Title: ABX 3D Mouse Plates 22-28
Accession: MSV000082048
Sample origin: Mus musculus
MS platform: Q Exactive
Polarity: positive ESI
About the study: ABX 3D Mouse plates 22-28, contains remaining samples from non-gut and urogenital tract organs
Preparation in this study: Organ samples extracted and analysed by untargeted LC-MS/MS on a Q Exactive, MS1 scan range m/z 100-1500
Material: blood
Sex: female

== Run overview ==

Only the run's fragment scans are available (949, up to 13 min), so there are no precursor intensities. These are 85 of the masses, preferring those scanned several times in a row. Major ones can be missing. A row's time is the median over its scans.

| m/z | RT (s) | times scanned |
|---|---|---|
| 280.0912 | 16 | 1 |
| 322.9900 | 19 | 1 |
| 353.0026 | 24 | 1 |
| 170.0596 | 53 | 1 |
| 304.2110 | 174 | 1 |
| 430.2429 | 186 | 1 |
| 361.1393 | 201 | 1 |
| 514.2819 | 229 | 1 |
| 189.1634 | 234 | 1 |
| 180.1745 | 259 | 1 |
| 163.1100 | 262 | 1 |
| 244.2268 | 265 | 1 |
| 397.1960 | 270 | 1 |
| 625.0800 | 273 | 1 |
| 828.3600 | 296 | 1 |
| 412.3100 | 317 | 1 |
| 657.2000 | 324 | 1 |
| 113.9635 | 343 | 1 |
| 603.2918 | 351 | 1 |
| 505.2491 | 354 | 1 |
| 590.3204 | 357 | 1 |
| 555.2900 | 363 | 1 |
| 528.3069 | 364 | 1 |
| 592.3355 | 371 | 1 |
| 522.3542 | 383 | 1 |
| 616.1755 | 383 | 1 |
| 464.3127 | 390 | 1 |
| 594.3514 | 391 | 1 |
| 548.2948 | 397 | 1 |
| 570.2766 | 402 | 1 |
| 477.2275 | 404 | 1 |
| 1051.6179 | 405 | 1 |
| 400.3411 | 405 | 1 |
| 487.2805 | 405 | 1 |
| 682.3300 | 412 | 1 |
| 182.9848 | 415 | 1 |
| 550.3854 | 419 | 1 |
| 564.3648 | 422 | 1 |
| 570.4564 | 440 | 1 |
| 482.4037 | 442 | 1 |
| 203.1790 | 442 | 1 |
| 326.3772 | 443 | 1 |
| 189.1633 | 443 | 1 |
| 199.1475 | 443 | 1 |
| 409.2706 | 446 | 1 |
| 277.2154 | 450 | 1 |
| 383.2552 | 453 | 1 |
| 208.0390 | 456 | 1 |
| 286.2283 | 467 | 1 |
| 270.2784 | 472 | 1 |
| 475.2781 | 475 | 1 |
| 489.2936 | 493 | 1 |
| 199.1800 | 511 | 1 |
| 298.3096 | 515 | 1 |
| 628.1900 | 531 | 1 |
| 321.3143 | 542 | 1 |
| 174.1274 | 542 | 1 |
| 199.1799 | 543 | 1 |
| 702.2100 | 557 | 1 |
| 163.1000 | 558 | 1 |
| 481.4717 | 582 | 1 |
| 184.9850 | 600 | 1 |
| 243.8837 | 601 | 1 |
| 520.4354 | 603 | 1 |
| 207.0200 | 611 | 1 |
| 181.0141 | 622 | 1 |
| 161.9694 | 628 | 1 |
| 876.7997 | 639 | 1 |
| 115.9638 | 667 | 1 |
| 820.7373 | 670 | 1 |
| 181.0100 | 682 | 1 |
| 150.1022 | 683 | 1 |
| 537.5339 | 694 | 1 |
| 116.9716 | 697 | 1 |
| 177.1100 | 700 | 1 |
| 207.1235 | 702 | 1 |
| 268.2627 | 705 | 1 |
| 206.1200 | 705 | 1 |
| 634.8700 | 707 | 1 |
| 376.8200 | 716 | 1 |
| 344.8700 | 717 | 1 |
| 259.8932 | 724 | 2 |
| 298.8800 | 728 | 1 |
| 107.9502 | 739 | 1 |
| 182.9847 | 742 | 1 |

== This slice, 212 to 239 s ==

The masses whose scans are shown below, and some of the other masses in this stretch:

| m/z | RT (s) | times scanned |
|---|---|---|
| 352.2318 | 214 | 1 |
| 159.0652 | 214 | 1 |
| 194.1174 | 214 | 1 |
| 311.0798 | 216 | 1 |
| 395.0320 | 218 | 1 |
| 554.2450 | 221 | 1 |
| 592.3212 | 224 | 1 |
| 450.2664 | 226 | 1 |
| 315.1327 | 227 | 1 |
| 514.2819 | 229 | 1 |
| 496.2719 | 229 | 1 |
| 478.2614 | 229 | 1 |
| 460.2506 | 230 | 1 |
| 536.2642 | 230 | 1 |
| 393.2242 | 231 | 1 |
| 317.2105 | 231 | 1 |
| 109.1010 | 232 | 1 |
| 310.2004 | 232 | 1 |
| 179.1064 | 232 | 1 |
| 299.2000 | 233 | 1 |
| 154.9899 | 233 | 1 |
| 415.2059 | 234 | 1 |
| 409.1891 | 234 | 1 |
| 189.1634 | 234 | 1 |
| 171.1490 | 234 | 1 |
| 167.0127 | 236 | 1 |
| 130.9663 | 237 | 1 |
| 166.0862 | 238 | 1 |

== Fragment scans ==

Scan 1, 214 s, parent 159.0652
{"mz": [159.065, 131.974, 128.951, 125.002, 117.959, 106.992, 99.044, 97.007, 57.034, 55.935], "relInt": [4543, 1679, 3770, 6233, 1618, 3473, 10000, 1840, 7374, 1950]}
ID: Tentative composition C7H11O4+.

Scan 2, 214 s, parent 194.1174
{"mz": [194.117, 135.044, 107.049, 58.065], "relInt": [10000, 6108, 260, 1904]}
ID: Tentatively (4-carboxyphenyl)methyl-trimethylazanium, C[N+](C)(C)Cc1ccc(C(=O)O)cc1 (C11H16NO2, [M]+). Confidence 0.58.
Candidates for C11H16NO2 [M]+, with the chance of each: (4-carboxyphenyl)methyl-trimethylazanium, C[N+](C)(C)Cc1ccc(C(=O)O)cc1, p=0.58; (3-carboxyphenyl)methyl-trimethylazanium, C[N+](C)(C)Cc1cccc(C(=O)O)c1, p=0.06; other, p=0.36
Assigned peaks: 58.065 = C3H8N+; 107.049 = C7H7O+; 135.044 = C8H7O2+; 194.117 = C11H16NO2+ (precursor)

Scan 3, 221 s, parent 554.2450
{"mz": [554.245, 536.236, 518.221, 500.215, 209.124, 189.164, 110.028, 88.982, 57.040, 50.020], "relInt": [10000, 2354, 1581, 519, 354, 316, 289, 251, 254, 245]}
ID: Precursor loses H2O to 536.236, 3 H2O to 500.215.

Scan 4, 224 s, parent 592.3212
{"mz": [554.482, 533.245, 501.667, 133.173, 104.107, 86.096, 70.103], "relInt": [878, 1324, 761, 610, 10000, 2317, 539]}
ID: Tentative composition C26H52NNaO10P+. Confidence 0.69. Class: Glycerophospholipids.
Assigned peaks: 86.096 = C5H12N+; 104.107 = C5H14NO+

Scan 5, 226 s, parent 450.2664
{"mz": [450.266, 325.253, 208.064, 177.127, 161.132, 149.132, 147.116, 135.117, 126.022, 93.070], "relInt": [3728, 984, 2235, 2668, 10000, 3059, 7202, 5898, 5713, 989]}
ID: [M+H-2H2O]+ of C25H43NO6S; a weak lead is CC(CC(=O)NCCS(=O)(=O)O)C1CCC2C3C(O)CC4CC(O)CCC4(C)C3CCC12C or something close to it. Confidence 0.66. Class: Steroids and steroid derivatives.
Assigned peaks: 93.070 = C7H9+; 126.022 = C2H8NO3S+; 135.117 = C10H15+; 147.116 = C11H15+; 149.132 = C11H17+; 161.132 = C12H17+; 177.127 = C12H17O+; 208.064 = C7H14NO4S+; 325.253 = C23H33O+; 450.266 = C25H40NO4S+ (precursor)

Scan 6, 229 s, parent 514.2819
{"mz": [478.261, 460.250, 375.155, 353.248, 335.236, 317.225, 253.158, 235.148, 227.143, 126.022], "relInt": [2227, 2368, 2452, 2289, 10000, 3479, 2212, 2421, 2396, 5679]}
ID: Tentatively 7-oxo-taurodeoxycholate, CC(CCC(=O)NCCS(=O)(=O)O)C1CCC2C3C(=O)CC4CC(O)CCC4(C)C3CC(O)C12C (C26H43NO7S, [M+H]+). Confidence 0.54. Class: Steroids and steroid derivatives.
Candidates for C26H43NO7S [M+H]+, with the chance of each: 7-oxo-taurodeoxycholate, CC(CCC(=O)NCCS(=O)(=O)O)C1CCC2C3C(=O)CC4CC(O)CCC4(C)C3CC(O)C12C, p=0.54; other, p=0.46
Assigned peaks: 126.022 = C2H8NO3S+; 227.143 = C16H19O+; 235.148 = C18H19+; 253.158 = C18H21O+; 317.225 = C24H29+; 335.236 = C24H31O+; 353.248 = C24H33O2+; 460.250 = C26H38NO4S+; 478.261 = C26H40NO5S+

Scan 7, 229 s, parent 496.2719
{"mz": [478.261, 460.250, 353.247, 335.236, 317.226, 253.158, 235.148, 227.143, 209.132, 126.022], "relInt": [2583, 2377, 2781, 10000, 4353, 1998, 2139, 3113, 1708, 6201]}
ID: Appears at about the same time as scan 6, and together they fit one molecule, C26H43NO7S, as [M+H]+ there and [M+H-H2O]+ here. [M+H-H2O]+ of C26H43NO7S; a weak lead is 7-oxo-taurodeoxycholate, CC(CCC(=O)NCCS(=O)(=O)O)C1CCC2C3C(=O)CC4CC(O)CCC4(C)C3CC(O)C12C or something close to it. Confidence 0.52. Class: Steroids and steroid derivatives.
Candidates, with the chance of each: 7-oxo-taurodeoxycholate, CC(CCC(=O)NCCS(=O)(=O)O)C1CCC2C3C(=O)CC4CC(O)CCC4(C)C3CC(O)C12C as [M+H-H2O]+, p=0.28; CC(CCC(=O)NCCS(=O)(=O)O)C1CCC2C3=CCC4CC(O)CCC4(C)C3CC(=O)C21C as [M+H]+ (in silico), p=0.09; other, p=0.63
Assigned peaks: 126.022 = C2H8NO3S+; 209.132 = C16H17+; 227.143 = C16H19O+; 235.148 = C18H19+; 253.158 = C18H21O+; 317.226 = C24H29+; 335.236 = C24H31O+; 353.247 = C24H33O2+; 460.250 = C26H38NO4S+; 478.261 = C26H40NO5S+

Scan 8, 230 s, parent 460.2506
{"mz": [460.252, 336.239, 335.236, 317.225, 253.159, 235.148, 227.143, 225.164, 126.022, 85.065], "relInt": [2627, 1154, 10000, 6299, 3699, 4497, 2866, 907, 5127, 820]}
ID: Tentative composition C26H38NO4S+. Confidence 0.52.
Candidates for C26H41NO6S [M+H-2H2O]+, with the chance of each: CC(CCC(=O)NCCS(=O)(=O)O)C1CCC2C3C(=O)CC4CC(O)CCC4(C)C3C=CC12C (in silico), p=0.12; other, p=0.88
Assigned peaks: 85.065 = C5H9O+; 126.022 = C2H8NO3S+; 225.164 = C17H21+; 227.143 = C16H19O+; 235.148 = C18H19+; 253.159 = C18H21O+; 317.225 = C24H29+; 335.236 = C24H31O+; 460.252 = C26H38NO4S+ (precursor)

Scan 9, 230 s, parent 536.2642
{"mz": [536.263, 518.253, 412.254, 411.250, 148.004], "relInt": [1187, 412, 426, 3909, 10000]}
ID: Comes out with scan 6, and together they fit one molecule, C26H43NO7S, as [M+H]+ there and [M+Na]+ here. Going by this scan only: Likely CC(CCC(=O)NCCS(=O)(=O)O)C1CCC2C3C(O)CC4CC(=O)CCC4(C)C3CC(O)C12C or a close isomer (C26H43NO7S, [M+Na]+). Confidence 0.77. Class: Steroids and steroid derivatives.
Candidates for C26H43NO7S [M+Na]+, with the chance of each: CC(CCC(=O)NCCS(=O)(=O)O)C1CCC2C3C(O)CC4CC(=O)CCC4(C)C3CC(O)C12C, p=0.28; other, p=0.72
Assigned peaks: 411.250 = C24H36NaO4+; 518.253 = C26H41NNaO6S+; 536.263 = C26H43NNaO7S+ (precursor)

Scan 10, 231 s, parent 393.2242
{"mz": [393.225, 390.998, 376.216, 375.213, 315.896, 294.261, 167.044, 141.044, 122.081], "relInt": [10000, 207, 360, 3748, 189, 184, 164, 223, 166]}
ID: [M+Na]+ of C20H34O6; a weak lead is 6-keto-PGF1a, CCCCCC(O)C=CC1C(O)CC(O)C1CC(=O)CCCCC(=O)O or something close to it. Confidence 0.66.
Candidates for C20H34O6 [M+Na]+, with the chance of each: 6-keto-PGF1a, CCCCCC(O)C=CC1C(O)CC(O)C1CC(=O)CCCCC(=O)O, p=0.48; CC1(O)CC23CC1CCC2C(C)(O)C1CC(O)C(C)(C)C1(O)C(O)C3O, p=0.08; grayanotoxin III, CC1(O)CC23CC(O)C4(O)C(CC(O)C4(C)C)C(C)(O)C2CCC1C3O, p=0.08; other, p=0.36
Assigned peaks: 375.213 = C20H32NaO5+; 393.225 = C20H34NaO6+ (precursor)

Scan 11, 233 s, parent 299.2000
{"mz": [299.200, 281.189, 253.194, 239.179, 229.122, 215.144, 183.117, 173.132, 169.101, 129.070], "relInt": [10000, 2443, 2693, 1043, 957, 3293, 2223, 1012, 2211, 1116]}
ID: Tentatively 15-deoxy-PGJ2, CCCCCC=CC=C1C(=O)C=CC1CC=CCCCC(=O)O (C20H28O3, [M+H-H2O]+). Confidence 0.58.
Candidates for C20H28O3 [M+H-H2O]+, with the chance of each: 15-deoxy-PGJ2, CCCCCC=CC=C1C(=O)C=CC1CC=CCCCC(=O)O, p=0.58; 15-deoxy-Delta(12,14)-prostaglandin A2, CCCCCC=CC=C1C=CC(=O)C1CC=CCCCC(=O)O, p=0.07; 6-[3-[(E)-3-hydroxyoct-1-enyl]phenyl]hex-5-enoic acid, CCCCCC(O)C=Cc1cccc(C=CCCCC(=O)O)c1, p=0.03; other, p=0.32
Assigned peaks: 129.070 = C10H9+; 169.101 = C13H13+; 173.132 = C13H17+; 183.117 = C14H15+; 215.144 = C15H19O+; 229.122 = C15H17O2+; 239.179 = C18H23+; 253.194 = C19H25+; 281.189 = C20H25O+; 299.200 = C20H27O2+ (precursor)

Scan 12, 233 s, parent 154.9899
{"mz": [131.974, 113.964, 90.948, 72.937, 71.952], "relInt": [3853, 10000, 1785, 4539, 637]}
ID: Likely inorganic or metal-containing ion. Confidence 0.80.

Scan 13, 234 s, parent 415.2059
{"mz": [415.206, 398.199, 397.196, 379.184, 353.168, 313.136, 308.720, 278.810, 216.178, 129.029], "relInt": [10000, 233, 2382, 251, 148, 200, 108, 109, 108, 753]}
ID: Appears at about the same time as scan 10, and together they fit one molecule, C20H34O6, as [M+Na]+ there and [M+2Na-H]+ here. Without that clue: Precursor loses H2O to 397.196, 2 H2O to 379.184.

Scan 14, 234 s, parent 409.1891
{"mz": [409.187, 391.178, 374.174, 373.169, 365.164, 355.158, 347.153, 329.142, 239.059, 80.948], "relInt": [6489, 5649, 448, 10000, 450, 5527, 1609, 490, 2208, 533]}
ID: Candidate ion formulas, none certain: C19H29N4O4S+ 0.21. Precursor loses H2O to 391.178, 2 H2O to 373.169, 3 H2O to 355.158.

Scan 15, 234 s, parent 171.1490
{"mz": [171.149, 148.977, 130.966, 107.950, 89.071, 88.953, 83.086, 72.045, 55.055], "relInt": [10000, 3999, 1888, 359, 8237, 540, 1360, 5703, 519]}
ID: Tentatively 3-Cyclohexyl-1,1-dimethylurea, CN(C)C(=O)NC1CCCCC1 (C9H18N2O, [M+H]+). Confidence 0.59.
Candidates for C9H18N2O [M+H]+, with the chance of each: 3-Cyclohexyl-1,1-dimethylurea, CN(C)C(=O)NC1CCCCC1, p=0.59; other, p=0.41
Assigned peaks: 55.055 = C4H7+; 72.045 = C3H6NO+; 83.086 = C6H11+; 89.071 = C3H9N2O+; 171.149 = C9H19N2O+ (precursor)

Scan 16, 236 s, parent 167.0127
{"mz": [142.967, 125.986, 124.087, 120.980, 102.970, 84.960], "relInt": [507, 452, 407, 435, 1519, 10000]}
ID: Probably not a sample metabolite as such: calcium adduct ion, CaC5H7N2O2+. Confidence 0.86.

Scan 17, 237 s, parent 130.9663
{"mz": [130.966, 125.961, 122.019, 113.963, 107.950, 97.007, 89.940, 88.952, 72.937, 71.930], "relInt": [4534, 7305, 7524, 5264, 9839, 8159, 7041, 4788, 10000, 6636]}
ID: Probably not a sample metabolite as such: iron adduct ion, FeC2H5NO2+. Confidence 0.97.

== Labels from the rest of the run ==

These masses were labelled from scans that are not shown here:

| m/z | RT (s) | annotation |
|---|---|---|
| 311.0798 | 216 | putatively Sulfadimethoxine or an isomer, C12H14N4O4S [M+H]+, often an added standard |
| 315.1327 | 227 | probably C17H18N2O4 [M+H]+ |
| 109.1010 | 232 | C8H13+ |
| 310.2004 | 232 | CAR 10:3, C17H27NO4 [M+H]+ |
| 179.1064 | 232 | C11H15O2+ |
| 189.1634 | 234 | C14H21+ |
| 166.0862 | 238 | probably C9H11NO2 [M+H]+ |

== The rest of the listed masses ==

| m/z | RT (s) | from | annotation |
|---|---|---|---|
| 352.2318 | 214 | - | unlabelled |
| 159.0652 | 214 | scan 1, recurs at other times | tentatively C7H11O4+ (perhaps background, or a peak's tail) |
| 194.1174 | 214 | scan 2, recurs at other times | tentatively (4-carboxyphenyl)methyl-trimethylazanium, C11H16NO2 [M]+, usually a lab contaminant (perhaps background, or a peak's tail) |
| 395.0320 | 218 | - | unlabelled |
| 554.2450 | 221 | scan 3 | unlabelled |
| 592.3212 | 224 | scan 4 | tentatively C26H52NNaO10P+ |
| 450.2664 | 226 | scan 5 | tentatively CC(CC(=O)NCCS(=O)(=O)O)C1CCC2C3C(O)CC4CC(O)CCC4(C)C3CCC12C or an isomer, C25H43NO6S [M+H-2H2O]+ |
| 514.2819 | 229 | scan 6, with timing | tentatively 7-oxo-taurodeoxycholate, C26H43NO7S [M+H]+, though it may just be [M+H]+ of the molecule that gives 536.2642 (C26H43NO7S) |
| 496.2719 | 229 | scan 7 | tentatively 7-oxo-taurodeoxycholate or an isomer, C26H43NO7S [M+H-H2O]+ |
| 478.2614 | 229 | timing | probably [M+H-2H2O]+ of the molecule that gives 496.2719 (tentatively 7-oxo-taurodeoxycholate or an isomer) |
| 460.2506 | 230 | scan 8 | tentatively C26H38NO4S+ |
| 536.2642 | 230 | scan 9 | likely CC(CCC(=O)NCCS(=O)(=O)O)C1CCC2C3C(O)CC4CC(=O)CCC4(C)C3CC(O)C12C or an isomer, C26H43NO7S [M+Na]+ |
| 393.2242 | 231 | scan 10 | tentatively 6-keto-PGF1a or an isomer, C20H34O6 [M+Na]+ |
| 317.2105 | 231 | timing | probably [M+H]+ of the molecule that gives 299.2000 (tentatively 15-deoxy-PGJ2) |
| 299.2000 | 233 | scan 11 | tentatively 15-deoxy-PGJ2, C20H28O3 [M+H-H2O]+ |
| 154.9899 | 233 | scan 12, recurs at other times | probably an inorganic or metal-containing ion (perhaps background, or a peak's tail) |
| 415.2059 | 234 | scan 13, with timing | probably [M+2Na-H]+ of the molecule that gives 393.2242 (tentatively 6-keto-PGF1a or an isomer) |
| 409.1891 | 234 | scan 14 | unlabelled |
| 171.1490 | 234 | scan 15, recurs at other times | tentatively 3-Cyclohexyl-1,1-dimethylurea, C9H18N2O [M+H]+ (perhaps background, or a peak's tail) |
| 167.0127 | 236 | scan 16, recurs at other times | probably a calcium adduct ion (perhaps background, or a peak's tail) |
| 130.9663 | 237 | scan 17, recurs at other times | probably an iron adduct ion (perhaps background, or a peak's tail) |

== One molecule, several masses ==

- At 229 s, 2 masses probably come from one molecule, tentatively 7-oxo-taurodeoxycholate or an isomer (C26H43NO7S): 496.2719 [M+H-H2O]+ and 478.2614 [M+H-2H2O]+.
- At 231 s, 2 masses probably come from one molecule, tentatively 6-keto-PGF1a or an isomer (C20H34O6): 393.2242 [M+Na]+ and 415.2059 [M+2Na-H]+.
- At 233 s, 2 masses probably come from one molecule, tentatively 15-deoxy-PGJ2 (C20H28O3): 299.2000 [M+H-H2O]+ and 317.2105 [M+H]+.